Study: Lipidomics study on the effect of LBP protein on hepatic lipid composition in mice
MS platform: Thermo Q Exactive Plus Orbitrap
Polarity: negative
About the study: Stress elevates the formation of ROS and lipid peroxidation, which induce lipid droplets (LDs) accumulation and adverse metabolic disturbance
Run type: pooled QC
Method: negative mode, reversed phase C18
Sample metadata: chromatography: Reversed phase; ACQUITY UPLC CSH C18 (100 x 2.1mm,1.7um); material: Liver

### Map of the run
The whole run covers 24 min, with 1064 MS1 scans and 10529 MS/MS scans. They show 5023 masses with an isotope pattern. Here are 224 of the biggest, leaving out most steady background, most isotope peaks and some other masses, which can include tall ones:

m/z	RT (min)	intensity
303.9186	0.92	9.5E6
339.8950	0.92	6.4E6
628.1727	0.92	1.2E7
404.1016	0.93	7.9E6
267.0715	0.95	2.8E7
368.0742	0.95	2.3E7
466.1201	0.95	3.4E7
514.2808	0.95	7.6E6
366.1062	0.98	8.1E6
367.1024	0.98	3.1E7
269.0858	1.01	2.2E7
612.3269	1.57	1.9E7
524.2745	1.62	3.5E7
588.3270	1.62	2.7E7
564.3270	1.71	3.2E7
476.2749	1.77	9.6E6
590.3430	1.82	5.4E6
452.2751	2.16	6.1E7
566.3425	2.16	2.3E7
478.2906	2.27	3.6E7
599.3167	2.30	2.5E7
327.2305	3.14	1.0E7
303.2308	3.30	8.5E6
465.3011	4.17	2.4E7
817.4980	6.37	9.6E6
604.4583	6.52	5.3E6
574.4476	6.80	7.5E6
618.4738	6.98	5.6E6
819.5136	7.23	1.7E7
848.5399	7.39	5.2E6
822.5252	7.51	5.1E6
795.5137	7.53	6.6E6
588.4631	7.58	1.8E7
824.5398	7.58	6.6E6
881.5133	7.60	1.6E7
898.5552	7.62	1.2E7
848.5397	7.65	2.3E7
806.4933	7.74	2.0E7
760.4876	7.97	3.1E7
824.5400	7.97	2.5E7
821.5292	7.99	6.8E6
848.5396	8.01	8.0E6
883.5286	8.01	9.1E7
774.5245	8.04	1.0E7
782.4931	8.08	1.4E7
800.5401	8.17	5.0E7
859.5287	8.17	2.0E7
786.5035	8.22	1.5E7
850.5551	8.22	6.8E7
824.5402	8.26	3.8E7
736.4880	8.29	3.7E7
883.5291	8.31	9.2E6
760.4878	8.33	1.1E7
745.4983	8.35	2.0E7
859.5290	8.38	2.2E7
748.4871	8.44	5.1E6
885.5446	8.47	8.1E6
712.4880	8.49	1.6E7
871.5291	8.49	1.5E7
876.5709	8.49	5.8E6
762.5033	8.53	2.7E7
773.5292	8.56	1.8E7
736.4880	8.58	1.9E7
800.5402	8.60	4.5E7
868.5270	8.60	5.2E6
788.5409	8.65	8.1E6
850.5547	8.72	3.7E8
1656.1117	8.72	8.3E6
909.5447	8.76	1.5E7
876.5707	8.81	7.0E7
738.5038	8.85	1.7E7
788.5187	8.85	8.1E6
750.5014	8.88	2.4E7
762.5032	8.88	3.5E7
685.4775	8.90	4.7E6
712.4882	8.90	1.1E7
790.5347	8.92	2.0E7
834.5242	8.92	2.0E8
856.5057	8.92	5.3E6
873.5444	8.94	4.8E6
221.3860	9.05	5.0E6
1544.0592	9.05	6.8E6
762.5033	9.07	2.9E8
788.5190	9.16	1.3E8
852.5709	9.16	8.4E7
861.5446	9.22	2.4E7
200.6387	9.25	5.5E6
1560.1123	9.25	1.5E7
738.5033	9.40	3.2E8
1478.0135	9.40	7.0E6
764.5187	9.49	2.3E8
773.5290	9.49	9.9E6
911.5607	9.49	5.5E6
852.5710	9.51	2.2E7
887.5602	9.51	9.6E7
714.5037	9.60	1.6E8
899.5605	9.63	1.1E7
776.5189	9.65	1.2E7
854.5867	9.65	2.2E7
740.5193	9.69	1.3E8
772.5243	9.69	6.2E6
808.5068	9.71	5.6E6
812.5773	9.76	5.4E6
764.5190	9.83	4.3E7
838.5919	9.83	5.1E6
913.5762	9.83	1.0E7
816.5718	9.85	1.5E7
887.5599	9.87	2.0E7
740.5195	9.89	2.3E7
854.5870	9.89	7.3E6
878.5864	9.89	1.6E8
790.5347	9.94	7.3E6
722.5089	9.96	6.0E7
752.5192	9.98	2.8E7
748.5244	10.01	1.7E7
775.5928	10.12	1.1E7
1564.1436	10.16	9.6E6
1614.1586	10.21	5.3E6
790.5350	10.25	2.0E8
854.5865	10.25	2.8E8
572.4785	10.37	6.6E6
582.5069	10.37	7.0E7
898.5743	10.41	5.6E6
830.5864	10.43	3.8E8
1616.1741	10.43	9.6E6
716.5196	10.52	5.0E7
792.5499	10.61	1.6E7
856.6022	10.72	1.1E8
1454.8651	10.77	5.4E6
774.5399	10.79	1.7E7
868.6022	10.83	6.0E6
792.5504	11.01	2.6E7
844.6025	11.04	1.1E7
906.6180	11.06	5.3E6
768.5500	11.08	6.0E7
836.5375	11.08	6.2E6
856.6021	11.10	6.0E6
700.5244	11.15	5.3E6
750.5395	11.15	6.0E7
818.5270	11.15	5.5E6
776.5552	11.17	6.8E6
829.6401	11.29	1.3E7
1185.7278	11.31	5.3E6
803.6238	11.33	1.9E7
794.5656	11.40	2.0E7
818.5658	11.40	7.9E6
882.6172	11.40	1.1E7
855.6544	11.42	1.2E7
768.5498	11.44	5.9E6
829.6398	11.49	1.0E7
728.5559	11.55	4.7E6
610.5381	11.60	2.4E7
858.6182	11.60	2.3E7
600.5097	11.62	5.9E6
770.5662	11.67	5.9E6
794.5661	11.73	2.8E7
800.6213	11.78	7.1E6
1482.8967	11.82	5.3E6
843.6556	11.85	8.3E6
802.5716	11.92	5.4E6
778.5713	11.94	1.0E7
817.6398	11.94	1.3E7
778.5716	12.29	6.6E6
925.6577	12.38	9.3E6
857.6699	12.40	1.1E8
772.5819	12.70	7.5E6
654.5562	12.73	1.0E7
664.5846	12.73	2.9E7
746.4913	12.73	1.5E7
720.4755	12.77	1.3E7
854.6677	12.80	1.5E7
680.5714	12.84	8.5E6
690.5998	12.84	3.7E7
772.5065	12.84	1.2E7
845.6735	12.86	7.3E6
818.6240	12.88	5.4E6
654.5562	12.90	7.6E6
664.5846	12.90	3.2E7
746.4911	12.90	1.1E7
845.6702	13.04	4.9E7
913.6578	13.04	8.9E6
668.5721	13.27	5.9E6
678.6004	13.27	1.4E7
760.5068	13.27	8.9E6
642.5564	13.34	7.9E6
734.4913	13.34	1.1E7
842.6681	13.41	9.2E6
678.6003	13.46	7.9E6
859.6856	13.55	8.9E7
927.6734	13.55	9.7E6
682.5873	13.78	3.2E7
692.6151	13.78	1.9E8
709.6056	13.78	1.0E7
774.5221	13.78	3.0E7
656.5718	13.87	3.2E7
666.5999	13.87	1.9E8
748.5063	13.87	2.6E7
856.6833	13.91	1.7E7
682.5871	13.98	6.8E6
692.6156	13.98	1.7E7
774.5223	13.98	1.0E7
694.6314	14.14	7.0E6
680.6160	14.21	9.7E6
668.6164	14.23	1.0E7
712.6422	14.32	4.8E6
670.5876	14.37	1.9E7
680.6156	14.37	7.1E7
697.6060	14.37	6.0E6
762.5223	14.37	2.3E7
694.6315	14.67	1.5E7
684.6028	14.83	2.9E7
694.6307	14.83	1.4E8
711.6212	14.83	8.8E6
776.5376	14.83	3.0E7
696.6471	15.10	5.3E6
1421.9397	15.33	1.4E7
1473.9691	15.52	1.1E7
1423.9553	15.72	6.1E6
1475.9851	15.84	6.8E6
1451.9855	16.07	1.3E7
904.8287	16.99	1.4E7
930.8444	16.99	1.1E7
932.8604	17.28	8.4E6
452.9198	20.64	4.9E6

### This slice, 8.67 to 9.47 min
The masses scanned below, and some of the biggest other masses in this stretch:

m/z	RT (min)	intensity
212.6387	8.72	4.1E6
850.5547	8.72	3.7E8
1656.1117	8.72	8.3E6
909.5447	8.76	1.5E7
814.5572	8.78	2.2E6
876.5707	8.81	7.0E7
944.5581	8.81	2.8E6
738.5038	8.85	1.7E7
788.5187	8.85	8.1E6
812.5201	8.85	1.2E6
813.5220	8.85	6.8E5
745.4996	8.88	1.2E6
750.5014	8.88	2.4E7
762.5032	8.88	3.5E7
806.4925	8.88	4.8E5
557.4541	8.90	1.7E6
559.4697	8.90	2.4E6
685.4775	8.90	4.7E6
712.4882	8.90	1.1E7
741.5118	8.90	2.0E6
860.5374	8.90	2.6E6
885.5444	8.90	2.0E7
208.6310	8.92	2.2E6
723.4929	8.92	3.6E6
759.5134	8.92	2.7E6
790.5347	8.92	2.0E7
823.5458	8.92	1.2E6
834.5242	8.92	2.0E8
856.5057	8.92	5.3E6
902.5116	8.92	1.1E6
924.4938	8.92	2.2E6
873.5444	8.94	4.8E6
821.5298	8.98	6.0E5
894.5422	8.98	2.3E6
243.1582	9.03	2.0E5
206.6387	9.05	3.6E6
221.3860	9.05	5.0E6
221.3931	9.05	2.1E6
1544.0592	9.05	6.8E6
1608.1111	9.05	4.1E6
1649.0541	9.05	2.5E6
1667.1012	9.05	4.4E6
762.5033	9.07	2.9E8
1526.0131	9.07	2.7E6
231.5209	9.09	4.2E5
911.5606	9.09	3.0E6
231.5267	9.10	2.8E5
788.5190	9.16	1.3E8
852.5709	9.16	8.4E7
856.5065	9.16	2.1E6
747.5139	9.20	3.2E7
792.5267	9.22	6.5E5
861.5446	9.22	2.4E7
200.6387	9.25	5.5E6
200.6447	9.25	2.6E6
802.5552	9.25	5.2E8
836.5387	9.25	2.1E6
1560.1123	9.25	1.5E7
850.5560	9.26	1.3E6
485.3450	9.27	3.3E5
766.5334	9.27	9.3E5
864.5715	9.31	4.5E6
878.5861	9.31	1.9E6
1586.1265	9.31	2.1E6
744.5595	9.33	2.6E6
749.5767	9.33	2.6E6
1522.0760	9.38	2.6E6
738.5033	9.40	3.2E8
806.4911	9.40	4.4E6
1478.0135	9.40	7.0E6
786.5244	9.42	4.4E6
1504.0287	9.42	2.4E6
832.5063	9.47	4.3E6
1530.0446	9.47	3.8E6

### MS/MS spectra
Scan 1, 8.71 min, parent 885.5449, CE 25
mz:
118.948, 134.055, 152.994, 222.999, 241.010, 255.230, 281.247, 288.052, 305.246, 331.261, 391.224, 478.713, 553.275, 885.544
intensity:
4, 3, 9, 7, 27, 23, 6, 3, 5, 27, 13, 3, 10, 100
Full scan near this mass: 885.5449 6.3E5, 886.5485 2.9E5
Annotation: Level 3: PI 16:0_22:4 | C47H83O13P | [M-H]-.
Peaks:
- 152.994 C3H6O5P-
- 222.999 C6H8O7P-
- 241.010 C6H10O8P-
- 255.230 C16H31O2-
- 281.247 C18H33O2-
- 305.246 C20H33O2-
- 331.261 C22H35O2-
- 553.275 C25H46O11P-
- 885.544 C47H82O13P- (precursor)

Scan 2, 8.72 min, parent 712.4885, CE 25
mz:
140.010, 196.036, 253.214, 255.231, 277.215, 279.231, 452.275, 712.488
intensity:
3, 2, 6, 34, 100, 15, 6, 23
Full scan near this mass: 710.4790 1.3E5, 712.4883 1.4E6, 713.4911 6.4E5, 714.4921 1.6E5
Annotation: phosphatidylethanolamine; PE 16:0_18:3; C39H72NO8P; [M-H]-. Double-bond positions are not determined.
Peaks:
- 253.214 C16H29O2-
- 255.231 C16H31O2-
- 277.215 C18H29O2-
- 279.231 C18H31O2-
- 452.275 C21H43NO7P-
- 712.488 C39H71NO8P- (precursor)

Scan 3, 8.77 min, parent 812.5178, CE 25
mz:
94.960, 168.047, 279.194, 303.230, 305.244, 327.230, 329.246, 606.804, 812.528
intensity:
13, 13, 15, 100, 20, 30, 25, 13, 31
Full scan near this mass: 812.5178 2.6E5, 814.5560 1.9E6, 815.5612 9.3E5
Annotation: [M+Na-2H]- of PE 40:6, C45H78NO8P. This ion alone may not settle the call.
Peaks:
- 279.194 C17H27O3-
- 303.230 C20H31O2-
- 305.244 C18H34NaO2-
- 327.230 C22H31O2-
- 329.246 C22H33O2-

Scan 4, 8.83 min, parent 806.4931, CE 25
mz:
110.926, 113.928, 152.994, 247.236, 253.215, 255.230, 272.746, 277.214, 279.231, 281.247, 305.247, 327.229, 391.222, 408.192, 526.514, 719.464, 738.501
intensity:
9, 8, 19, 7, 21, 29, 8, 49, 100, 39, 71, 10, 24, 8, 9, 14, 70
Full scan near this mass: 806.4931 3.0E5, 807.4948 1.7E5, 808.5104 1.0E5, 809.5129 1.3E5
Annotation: Level 3: PS 18:3_20:3 | C44H74NO10P | [M-H]-. Chain lengths come from the fragments; sn-positions and double-bond positions are open.
Peaks:
- 152.994 C3H6O5P-
- 253.215 C16H29O2-
- 255.230 C16H31O2-
- 277.214 C18H29O2-
- 279.231 C18H31O2-
- 281.247 C18H33O2-
- 305.247 C20H33O2-
- 391.222 C19H36O6P-
- 408.192 C21H31NO5P-

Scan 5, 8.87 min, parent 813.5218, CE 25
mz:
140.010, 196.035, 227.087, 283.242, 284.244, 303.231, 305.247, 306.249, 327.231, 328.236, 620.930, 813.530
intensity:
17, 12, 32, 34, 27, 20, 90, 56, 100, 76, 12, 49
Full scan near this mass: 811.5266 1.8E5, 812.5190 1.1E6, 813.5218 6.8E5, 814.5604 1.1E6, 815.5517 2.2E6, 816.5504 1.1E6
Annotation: [M-H]- of PE 42:9, C47H76NO8P. The selected precursor is its M+1 isotope peak.

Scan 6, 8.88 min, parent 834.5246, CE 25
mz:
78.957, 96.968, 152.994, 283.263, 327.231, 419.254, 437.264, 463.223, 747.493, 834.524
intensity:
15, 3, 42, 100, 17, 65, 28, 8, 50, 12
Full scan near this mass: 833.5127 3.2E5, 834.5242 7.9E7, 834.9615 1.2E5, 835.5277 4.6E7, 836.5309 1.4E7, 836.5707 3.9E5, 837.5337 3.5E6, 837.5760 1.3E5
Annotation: PS 18:0_22:6, C46H78NO10P, [M-H]-; phosphatidylserine by its class-specific fragments. Double-bond positions are not determined.
Peaks:
- 152.994 C3H6O5P-
- 283.263 C18H35O2-
- 327.231 C22H31O2-
- 419.254 C21H40O6P-
- 437.264 C21H42O7P-
- 463.223 C25H36O6P-
- 747.493 C43H72O8P-
- 834.524 C46H77NO10P- (precursor)

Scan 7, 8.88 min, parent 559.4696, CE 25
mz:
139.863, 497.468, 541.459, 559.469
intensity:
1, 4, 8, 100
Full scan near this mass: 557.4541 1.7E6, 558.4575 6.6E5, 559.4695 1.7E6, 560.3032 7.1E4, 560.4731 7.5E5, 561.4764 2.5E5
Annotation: Ion formula C36H63O4-; adduct and structure open.
Peaks:
- 497.468 C35H61O-
- 541.459 C36H61O3-
- 559.469 C36H63O4- (precursor)

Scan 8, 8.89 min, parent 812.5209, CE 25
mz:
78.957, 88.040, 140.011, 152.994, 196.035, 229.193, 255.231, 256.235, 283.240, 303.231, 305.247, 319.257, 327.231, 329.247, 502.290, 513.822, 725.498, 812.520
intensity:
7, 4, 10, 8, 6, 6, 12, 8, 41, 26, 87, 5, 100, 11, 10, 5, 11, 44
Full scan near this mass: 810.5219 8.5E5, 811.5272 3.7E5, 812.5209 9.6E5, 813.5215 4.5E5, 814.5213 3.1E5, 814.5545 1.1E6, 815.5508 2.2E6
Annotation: phosphatidylethanolamine; PE 20:3_22:6; C47H76NO8P; [M-H]-.
Peaks:
- 88.040 C3H6NO2-
- 140.011 C2H7NO4P-
- 152.994 C3H6O5P-
- 255.231 C16H31O2-
- 303.231 C20H31O2-
- 305.247 C20H33O2-
- 327.231 C22H31O2-
- 502.290 C25H45NO7P-
- 725.498 C47H67NO5-•
- 812.520 C47H75NO8P- (precursor)

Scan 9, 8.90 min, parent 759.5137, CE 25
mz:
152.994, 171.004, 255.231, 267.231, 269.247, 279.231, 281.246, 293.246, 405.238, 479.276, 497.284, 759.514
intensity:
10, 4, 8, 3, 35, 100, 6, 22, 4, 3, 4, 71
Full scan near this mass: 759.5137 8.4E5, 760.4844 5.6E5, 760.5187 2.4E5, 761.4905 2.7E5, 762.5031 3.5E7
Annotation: phosphatidylglycerol (or its isomer BMP); PG 17:0_18:2; C41H77O10P; [M-H]-.
Peaks:
- 152.994 C3H6O5P-
- 255.231 C16H31O2-
- 269.247 C17H33O2-
- 279.231 C18H31O2-
- 281.246 C18H33O2-
- 293.246 C19H33O2-
- 497.284 C23H46O9P-
- 759.514 C41H76O10P- (precursor)

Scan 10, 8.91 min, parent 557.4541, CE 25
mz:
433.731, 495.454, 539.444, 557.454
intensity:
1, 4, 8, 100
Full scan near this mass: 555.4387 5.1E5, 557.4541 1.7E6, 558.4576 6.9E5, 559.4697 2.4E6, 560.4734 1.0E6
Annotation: Ion formula C36H61O4-; adduct and structure open.
Peaks:
- 495.454 C35H59O-
- 539.444 C36H59O3-
- 557.454 C36H61O4- (precursor)

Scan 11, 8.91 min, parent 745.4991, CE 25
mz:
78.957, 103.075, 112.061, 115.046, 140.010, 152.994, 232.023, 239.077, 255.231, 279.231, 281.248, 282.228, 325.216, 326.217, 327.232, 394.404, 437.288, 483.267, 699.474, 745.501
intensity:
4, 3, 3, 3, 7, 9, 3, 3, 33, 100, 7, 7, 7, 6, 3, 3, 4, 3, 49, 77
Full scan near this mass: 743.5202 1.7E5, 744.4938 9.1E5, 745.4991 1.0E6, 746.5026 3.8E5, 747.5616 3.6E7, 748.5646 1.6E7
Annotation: Lipid: PG 16:0_18:2 (C40H75O10P, [M-H]-). Chain lengths come from the fragments; sn-positions and double-bond positions are open.
Peaks:
- 152.994 C3H6O5P-
- 255.231 C16H31O2-
- 279.231 C18H31O2-
- 745.501 C40H74O10P- (precursor)

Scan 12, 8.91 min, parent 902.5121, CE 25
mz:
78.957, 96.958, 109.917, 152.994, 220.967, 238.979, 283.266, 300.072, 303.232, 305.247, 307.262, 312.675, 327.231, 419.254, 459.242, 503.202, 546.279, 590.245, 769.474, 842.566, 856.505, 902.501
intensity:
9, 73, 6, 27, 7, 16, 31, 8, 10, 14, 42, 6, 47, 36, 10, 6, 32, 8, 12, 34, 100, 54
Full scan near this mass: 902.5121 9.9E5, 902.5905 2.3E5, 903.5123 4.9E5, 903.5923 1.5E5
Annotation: Elutes with scan 6, and the two masses fit one molecule, C46H78NO10P, as [M-H]- there and [M-H+HCOONa]- here. The ion is then C47H78NNaO12P-.
Peaks:
- 305.247 C20H33O2-
- 307.262 C20H35O2-
- 327.231 C22H31O2-
- 503.202 C23H36O10P-
- 590.245 C28H42NNaO9P-
- 856.505 C46H76NNaO10P-
- 902.501 C47H78NNaO12P- (precursor)

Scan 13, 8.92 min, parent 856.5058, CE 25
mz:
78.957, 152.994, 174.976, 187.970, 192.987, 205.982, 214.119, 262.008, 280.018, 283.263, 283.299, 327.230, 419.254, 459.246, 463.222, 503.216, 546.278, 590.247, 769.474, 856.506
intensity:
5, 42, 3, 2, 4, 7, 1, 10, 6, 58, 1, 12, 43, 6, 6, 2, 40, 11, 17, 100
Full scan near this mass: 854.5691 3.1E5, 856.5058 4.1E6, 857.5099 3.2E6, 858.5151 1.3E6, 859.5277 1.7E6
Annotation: Comes out with scan 6, and together they fit one molecule, C46H78NO10P, as [M-H]- there and [M+Na-2H]- here. That would make the ion C46H76NNaO10P-.
Peaks:
- 174.976 C3H5NaO5P-
- 192.987 C3H7NaO6P-
- 205.982 C3H6NNaO6P-
- 262.008 C6H10NNaO7P-
- 280.018 C6H12NNaO8P-
- 283.263 C18H35O2-
- 327.230 C22H31O2-
- 459.246 C21H41NaO7P-
- 546.278 C24H46NNaO9P-
- 856.506 C46H76NNaO10P- (precursor)

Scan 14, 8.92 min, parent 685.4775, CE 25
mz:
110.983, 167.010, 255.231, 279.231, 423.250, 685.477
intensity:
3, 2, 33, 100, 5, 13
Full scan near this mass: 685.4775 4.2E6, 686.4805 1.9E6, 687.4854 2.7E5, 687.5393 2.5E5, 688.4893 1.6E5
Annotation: C38H70O8P-; most likely C38H71O8P as [M-H]-. No structure assigned. Class: Glycerophospholipids.
Ranked candidates for C38H71O8P [M-H]-:
- CCCCCC=CCC=CCCCCCCCC(=O)OCC(COP(=O)(O)OC)OC(=O)CCCCCCCCCCCCCCC (in silico) 13%
- CCCCCCC=CCCCCCCCC(=O)OCC(COP(=O)(O)OC)OC(=O)CCCCCCCC=CCCCCCCCC 11%
- CCCCCCCC=CCCCCCCCC(=O)OCC(COP(=O)(O)OC)OC(=O)CCCCCCCC=CCCCCCCC 4%
- none of these 72%
Peaks:
- 255.231 C16H31O2-
- 279.231 C18H31O2-
- 423.250 C20H40O7P-
- 685.477 C38H70O8P- (precursor)

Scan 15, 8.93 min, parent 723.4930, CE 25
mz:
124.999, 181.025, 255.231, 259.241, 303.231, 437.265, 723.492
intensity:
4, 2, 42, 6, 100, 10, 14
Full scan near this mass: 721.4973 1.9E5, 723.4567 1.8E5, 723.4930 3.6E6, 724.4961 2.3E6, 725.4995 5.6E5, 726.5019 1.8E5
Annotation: C41H72O8P-; most likely C41H73O8P as [M-H]-. No structure assigned.
Ranked candidates for C41H73O8P [M-H]-:
- CCCCCC=CCC=CCC=CCC=CCCCC(=O)OC(COC(=O)CCCCCCCCCCCCCCC)COP(=O)(O)OCC 45%
- CCC=CCC=CCC=CCCCCCCCC(=O)OC(COC(=O)CCCCCCCC=CCCCCCCCC)COP(=O)(O)OCC 12%
- none of these 43%
Peaks:
- 255.231 C16H31O2-
- 259.241 C19H31-
- 303.231 C20H31O2-
- 437.265 C21H42O7P-
- 723.492 C41H72O8P- (precursor)

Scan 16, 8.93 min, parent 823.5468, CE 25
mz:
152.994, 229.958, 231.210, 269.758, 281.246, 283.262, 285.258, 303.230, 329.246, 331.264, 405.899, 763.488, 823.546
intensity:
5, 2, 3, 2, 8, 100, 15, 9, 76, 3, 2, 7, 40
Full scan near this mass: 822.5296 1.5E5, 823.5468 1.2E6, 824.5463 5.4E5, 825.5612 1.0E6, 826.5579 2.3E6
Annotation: Level 3: PG 18:0_22:5 | C46H81O10P | [M-H]-.
Peaks:
- 152.994 C3H6O5P-
- 281.246 C18H33O2-
- 283.262 C18H35O2-
- 303.230 C20H31O2-
- 329.246 C22H33O2-
- 763.488 C43H72O9P-
- 823.546 C46H80O10P- (precursor)

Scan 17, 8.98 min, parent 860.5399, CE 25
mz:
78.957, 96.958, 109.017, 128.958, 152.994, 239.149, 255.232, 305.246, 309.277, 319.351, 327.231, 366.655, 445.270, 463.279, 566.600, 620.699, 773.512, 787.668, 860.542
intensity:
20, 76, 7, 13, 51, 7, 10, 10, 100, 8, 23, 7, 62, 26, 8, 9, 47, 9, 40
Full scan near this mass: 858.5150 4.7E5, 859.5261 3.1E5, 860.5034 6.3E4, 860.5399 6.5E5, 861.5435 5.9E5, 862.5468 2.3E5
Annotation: C48H79NO10P-; most likely C48H80NO10P as [M-H]-. No structure assigned. Class: Glycerophospholipids.
Peaks:
- 152.994 C3H6O5P-
- 239.149 C10H23O6-
- 305.246 C20H33O2-
- 309.277 C20H37O2-
- 327.231 C22H31O2-
- 445.270 C23H42O6P-
- 463.279 C23H44O7P-
- 860.542 C48H79NO10P- (precursor)

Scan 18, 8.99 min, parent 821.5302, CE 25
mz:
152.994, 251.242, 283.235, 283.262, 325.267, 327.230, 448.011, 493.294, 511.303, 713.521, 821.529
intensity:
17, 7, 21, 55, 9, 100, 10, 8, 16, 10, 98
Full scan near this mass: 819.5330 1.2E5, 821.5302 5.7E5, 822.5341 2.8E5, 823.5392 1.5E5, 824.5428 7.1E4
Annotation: PG 18:0_22:6, C46H79O10P, [M-H]-; phosphatidylglycerol (or its isomer BMP) by its class-specific fragments. Double-bond positions are not determined.
Peaks:
- 152.994 C3H6O5P-
- 283.262 C18H35O2-
- 327.230 C22H31O2-
- 511.303 C31H43O6-
- 713.521 C44H74O5P-
- 821.529 C46H78O10P- (precursor)

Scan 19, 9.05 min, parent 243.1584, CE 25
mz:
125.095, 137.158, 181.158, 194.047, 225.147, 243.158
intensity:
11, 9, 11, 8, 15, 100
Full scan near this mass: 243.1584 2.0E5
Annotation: C13H23O4-; most likely C13H24O4 as [M-H]-. No structure assigned.

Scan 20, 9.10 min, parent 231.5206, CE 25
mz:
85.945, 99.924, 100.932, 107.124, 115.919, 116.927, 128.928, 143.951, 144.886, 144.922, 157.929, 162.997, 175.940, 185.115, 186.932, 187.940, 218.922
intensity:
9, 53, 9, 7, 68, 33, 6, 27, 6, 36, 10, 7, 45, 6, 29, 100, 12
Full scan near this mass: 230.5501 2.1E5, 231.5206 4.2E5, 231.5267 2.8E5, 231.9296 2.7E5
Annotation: Reads as inorganic or metal-containing ion. The spectrum may be mixed.

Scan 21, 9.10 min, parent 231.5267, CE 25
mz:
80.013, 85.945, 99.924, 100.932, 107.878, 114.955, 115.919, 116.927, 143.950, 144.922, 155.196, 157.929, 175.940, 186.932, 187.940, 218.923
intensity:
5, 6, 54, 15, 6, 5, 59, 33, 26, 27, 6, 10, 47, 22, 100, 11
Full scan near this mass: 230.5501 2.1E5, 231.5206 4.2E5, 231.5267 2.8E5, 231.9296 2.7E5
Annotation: Reads as inorganic or metal-containing ion. The spectrum may be mixed.

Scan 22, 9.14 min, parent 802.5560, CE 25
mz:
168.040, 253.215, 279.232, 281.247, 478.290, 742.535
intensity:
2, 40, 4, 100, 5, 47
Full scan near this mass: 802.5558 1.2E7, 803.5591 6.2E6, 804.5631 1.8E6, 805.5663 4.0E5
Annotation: Fragments are those of a phosphatidylcholine. Mass fits PC 16:1_18:1, C42H80NO8P, as [M+HCOO]-.
Peaks:
- 253.215 C16H29O2-
- 281.247 C18H33O2-
- 478.290 C23H45NO7P-
- 742.535 C41H77NO8P-

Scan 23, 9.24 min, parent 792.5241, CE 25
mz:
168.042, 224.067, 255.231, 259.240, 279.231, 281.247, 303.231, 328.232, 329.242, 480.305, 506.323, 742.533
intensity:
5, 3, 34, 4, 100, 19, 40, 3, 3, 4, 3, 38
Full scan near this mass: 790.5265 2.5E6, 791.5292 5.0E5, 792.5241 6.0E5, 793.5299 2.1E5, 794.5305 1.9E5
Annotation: Comes out with scan 22, and together they fit one molecule, C42H80NO8P, as [M+HCOO]- there and [M+Cl]- here. That would make the ion C42H80ClNO8P-.
Peaks:
- 255.231 C16H31O2-
- 279.231 C18H31O2-
- 281.247 C18H33O2-
- 303.231 C20H31O2-

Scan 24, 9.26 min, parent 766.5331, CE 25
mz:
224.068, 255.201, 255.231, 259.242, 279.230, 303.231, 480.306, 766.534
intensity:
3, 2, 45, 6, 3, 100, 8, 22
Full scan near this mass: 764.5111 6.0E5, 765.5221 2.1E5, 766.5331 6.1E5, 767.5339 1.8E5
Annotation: Ion formula C43H77NO8P-; adduct and structure open.
Peaks:
- 255.231 C16H31O2-
- 259.242 C19H31-
- 303.231 C20H31O2-
- 480.306 C23H47NO7P-
- 766.534 C43H77NO8P- (precursor)

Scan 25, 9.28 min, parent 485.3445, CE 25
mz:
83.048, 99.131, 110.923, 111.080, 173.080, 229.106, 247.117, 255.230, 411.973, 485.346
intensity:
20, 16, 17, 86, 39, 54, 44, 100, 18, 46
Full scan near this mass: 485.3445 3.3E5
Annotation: Ion formula C27H49O7-; adduct and structure open. Class: Glycerolipids.
Peaks:
- 111.080 C7H11O-
- 173.080 C8H13O4-
- 229.106 C11H17O5-
- 247.117 C11H19O6-
- 255.230 C16H31O2-
- 485.346 C27H49O7- (precursor)

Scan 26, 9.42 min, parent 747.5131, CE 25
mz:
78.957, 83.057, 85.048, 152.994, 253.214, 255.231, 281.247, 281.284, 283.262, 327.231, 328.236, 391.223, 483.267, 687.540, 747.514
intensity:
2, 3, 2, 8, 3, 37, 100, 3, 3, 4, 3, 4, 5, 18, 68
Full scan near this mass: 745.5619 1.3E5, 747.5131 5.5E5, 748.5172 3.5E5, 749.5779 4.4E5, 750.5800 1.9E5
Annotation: PG 16:0_18:1, C40H77O10P, [M-H]-; phosphatidylglycerol (or its isomer BMP) by its class-specific fragments. Double-bond positions are not determined.
Peaks:
- 152.994 C3H6O5P-
- 255.231 C16H31O2-
- 281.247 C18H33O2-
- 327.231 C22H31O2-
- 747.514 C40H76O10P- (precursor)

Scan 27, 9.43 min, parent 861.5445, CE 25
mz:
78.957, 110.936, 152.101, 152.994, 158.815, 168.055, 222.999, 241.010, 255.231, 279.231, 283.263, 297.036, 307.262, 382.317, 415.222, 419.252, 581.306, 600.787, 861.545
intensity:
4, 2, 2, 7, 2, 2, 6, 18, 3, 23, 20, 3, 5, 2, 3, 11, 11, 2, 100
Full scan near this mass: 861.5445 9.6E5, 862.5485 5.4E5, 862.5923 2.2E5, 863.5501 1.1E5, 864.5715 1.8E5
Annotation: Level 3: PI 18:0_18:2 | C45H83O13P | [M-H]-.
Peaks:
- 152.994 C3H6O5P-
- 222.999 C6H8O7P-
- 241.010 C6H10O8P-
- 255.231 C16H31O2-
- 279.231 C18H31O2-
- 283.263 C18H35O2-
- 297.036 C9H14O9P-
- 307.262 C20H35O2-
- 415.222 C21H36O6P-
- 581.306 C27H50O11P-
- 861.545 C45H82O13P- (precursor)

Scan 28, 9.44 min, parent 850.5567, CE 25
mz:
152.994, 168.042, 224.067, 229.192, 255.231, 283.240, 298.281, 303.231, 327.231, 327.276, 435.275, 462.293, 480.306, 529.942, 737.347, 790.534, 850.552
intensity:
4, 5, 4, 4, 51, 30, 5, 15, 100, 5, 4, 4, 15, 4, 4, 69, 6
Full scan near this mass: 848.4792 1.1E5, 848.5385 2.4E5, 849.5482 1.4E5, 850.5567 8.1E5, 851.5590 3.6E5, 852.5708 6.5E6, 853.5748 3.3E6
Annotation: Lipid: PC 16:0_22:6 (C46H80NO8P, [M+HCOO]-). Chain lengths come from the fragments; sn-positions and double-bond positions are open.
Peaks:
- 152.994 C3H6O5P-
- 168.042 C4H11NO4P-
- 224.067 C7H15NO5P-
- 255.231 C16H31O2-
- 283.240 C21H31-
- 303.231 C20H31O2-
- 327.231 C22H31O2-
- 480.306 C23H47NO7P-
- 790.534 C45H77NO8P-
- 850.552 C47H81NO10P- (precursor)

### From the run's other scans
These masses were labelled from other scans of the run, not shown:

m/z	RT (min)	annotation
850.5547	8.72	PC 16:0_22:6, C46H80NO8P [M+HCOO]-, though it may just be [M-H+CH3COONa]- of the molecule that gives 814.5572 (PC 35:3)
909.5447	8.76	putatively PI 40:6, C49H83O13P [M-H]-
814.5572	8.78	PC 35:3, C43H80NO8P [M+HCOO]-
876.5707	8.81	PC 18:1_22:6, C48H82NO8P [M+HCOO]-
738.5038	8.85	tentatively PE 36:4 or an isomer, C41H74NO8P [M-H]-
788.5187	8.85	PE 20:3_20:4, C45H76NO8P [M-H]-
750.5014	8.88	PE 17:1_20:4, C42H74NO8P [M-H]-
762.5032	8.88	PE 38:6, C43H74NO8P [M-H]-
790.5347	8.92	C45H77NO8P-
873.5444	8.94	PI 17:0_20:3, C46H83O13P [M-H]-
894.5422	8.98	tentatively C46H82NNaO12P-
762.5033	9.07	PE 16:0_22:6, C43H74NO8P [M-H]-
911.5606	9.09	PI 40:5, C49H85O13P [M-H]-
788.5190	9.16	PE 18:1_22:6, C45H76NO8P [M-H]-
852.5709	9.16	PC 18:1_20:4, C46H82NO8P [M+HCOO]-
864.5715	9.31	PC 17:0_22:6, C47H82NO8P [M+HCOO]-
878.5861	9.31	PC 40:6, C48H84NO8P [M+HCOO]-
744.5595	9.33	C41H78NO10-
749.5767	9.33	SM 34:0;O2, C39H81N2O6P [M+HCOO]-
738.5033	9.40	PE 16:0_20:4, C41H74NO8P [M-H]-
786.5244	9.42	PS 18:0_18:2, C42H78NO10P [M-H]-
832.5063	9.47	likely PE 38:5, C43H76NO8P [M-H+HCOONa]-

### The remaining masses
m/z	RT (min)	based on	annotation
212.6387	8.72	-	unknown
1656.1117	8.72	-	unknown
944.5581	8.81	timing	probably [M+HCOO+HCOONa]- of the molecule that gives 876.5707 (PC 18:1_22:6)
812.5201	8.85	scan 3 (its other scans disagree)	likely PE 40:6, C45H78NO8P [M+Na-2H]-
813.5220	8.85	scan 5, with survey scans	probably an isotope peak of 812.5201
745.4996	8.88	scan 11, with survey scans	probably an isotope peak of 744.4937, and not the ion that its scan alone suggests
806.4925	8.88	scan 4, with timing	PS 18:3_20:3, C44H74NO10P [M-H]-, though it may just be [M-H+HCOONa]- of the molecule that gives 738.5038 (tentatively PE 36:4 or an isomer)
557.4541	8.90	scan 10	C36H61O4-
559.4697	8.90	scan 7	C36H63O4-
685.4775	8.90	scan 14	probably C38H71O8P [M-H]-
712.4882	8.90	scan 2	PE 16:0_18:3, C39H72NO8P [M-H]-
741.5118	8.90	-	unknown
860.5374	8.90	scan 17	probably C48H80NO10P [M-H]-
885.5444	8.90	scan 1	PI 16:0_22:4, C47H83O13P [M-H]-
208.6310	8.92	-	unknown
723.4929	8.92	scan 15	probably C41H73O8P [M-H]-
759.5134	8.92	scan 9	PG 17:0_18:2 or its isomer BMP, C41H77O10P [M-H]-
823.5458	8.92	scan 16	PG 18:0_22:5 or its isomer BMP, C46H81O10P [M-H]-
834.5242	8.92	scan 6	PS 18:0_22:6, C46H78NO10P [M-H]-
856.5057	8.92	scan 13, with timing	probably [M+Na-2H]- of the molecule that gives 834.5242 (PS 18:0_22:6)
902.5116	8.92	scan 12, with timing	probably [M-H+HCOONa]- of the molecule that gives 834.5242 (PS 18:0_22:6)
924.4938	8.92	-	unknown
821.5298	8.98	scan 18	PG 18:0_22:6 or its isomer BMP, C46H79O10P [M-H]-
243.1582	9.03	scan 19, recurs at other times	probably C13H24O4 [M-H]- (perhaps background, or a peak's tail)
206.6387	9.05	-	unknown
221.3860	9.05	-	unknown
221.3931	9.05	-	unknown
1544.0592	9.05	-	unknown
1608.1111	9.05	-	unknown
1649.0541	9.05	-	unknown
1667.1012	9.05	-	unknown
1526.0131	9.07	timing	probably [2M-H]- of the molecule that gives 762.5033 (PE 16:0_22:6)
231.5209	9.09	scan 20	probably an inorganic or metal-containing ion
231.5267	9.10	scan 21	probably an inorganic or metal-containing ion
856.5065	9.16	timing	probably [M-H+HCOONa]- of the molecule that gives 788.5190 (PE 18:1_22:6)
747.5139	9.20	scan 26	PG 16:0_18:1 or its isomer BMP, C40H77O10P [M-H]-
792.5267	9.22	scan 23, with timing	probably [M+Cl]- of the molecule that gives 802.5552 (PC 16:1_18:1)
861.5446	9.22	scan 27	PI 18:0_18:2, C45H83O13P [M-H]-
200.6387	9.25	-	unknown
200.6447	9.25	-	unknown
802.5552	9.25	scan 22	PC 16:1_18:1, C42H80NO8P [M+HCOO]-
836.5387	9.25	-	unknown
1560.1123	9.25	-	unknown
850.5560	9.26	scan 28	PC 16:0_22:6, C46H80NO8P [M+HCOO]-
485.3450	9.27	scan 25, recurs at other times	C27H49O7- (perhaps background, or a peak's tail)
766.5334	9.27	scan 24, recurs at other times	C43H77NO8P- (perhaps background, or a peak's tail)
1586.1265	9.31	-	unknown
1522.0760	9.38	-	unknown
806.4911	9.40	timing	probably [M-H+HCOONa]- of the molecule that gives 738.5033 (PE 16:0_20:4)
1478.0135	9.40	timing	probably [2M-H]- of the molecule that gives 738.5033 (PE 16:0_20:4)
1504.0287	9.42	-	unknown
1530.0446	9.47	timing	probably [2M-H]- of the molecule that gives 832.5063 (likely PE 38:5)

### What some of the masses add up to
- At 8.81 min, 2 masses probably come from one molecule, PC 18:1_22:6 (C48H82NO8P): 876.5707 [M+HCOO]- and 944.5581 [M+HCOO+HCOONa]-.
- At 8.92 min, 3 masses probably come from one molecule, PS 18:0_22:6 (C46H78NO10P): 834.5242 [M-H]-, 856.5057 [M+Na-2H]- and 902.5116 [M-H+HCOONa]-.
- At 9.07 min, 2 masses probably come from one molecule, PE 16:0_22:6 (C43H74NO8P): 762.5033 [M-H]- and 1526.0131 [2M-H]-.
- At 9.16 min, 2 masses probably come from one molecule, PE 18:1_22:6 (C45H76NO8P): 788.5190 [M-H]- and 856.5065 [M-H+HCOONa]-.
- At 9.25 min, 2 masses probably come from one molecule, PC 16:1_18:1 (C42H80NO8P): 802.5552 [M+HCOO]- and 792.5267 [M+Cl]-.
- At 9.40 min, 3 masses probably come from one molecule, PE 16:0_20:4 (C41H74NO8P): 738.5033 [M-H]-, 806.4911 [M-H+HCOONa]- and 1478.0135 [2M-H]-.
- At 9.47 min, 2 masses probably come from one molecule, likely PE 38:5 (C43H76NO8P): 832.5063 [M-H+HCOONa]- and 1530.0446 [2M-H]-.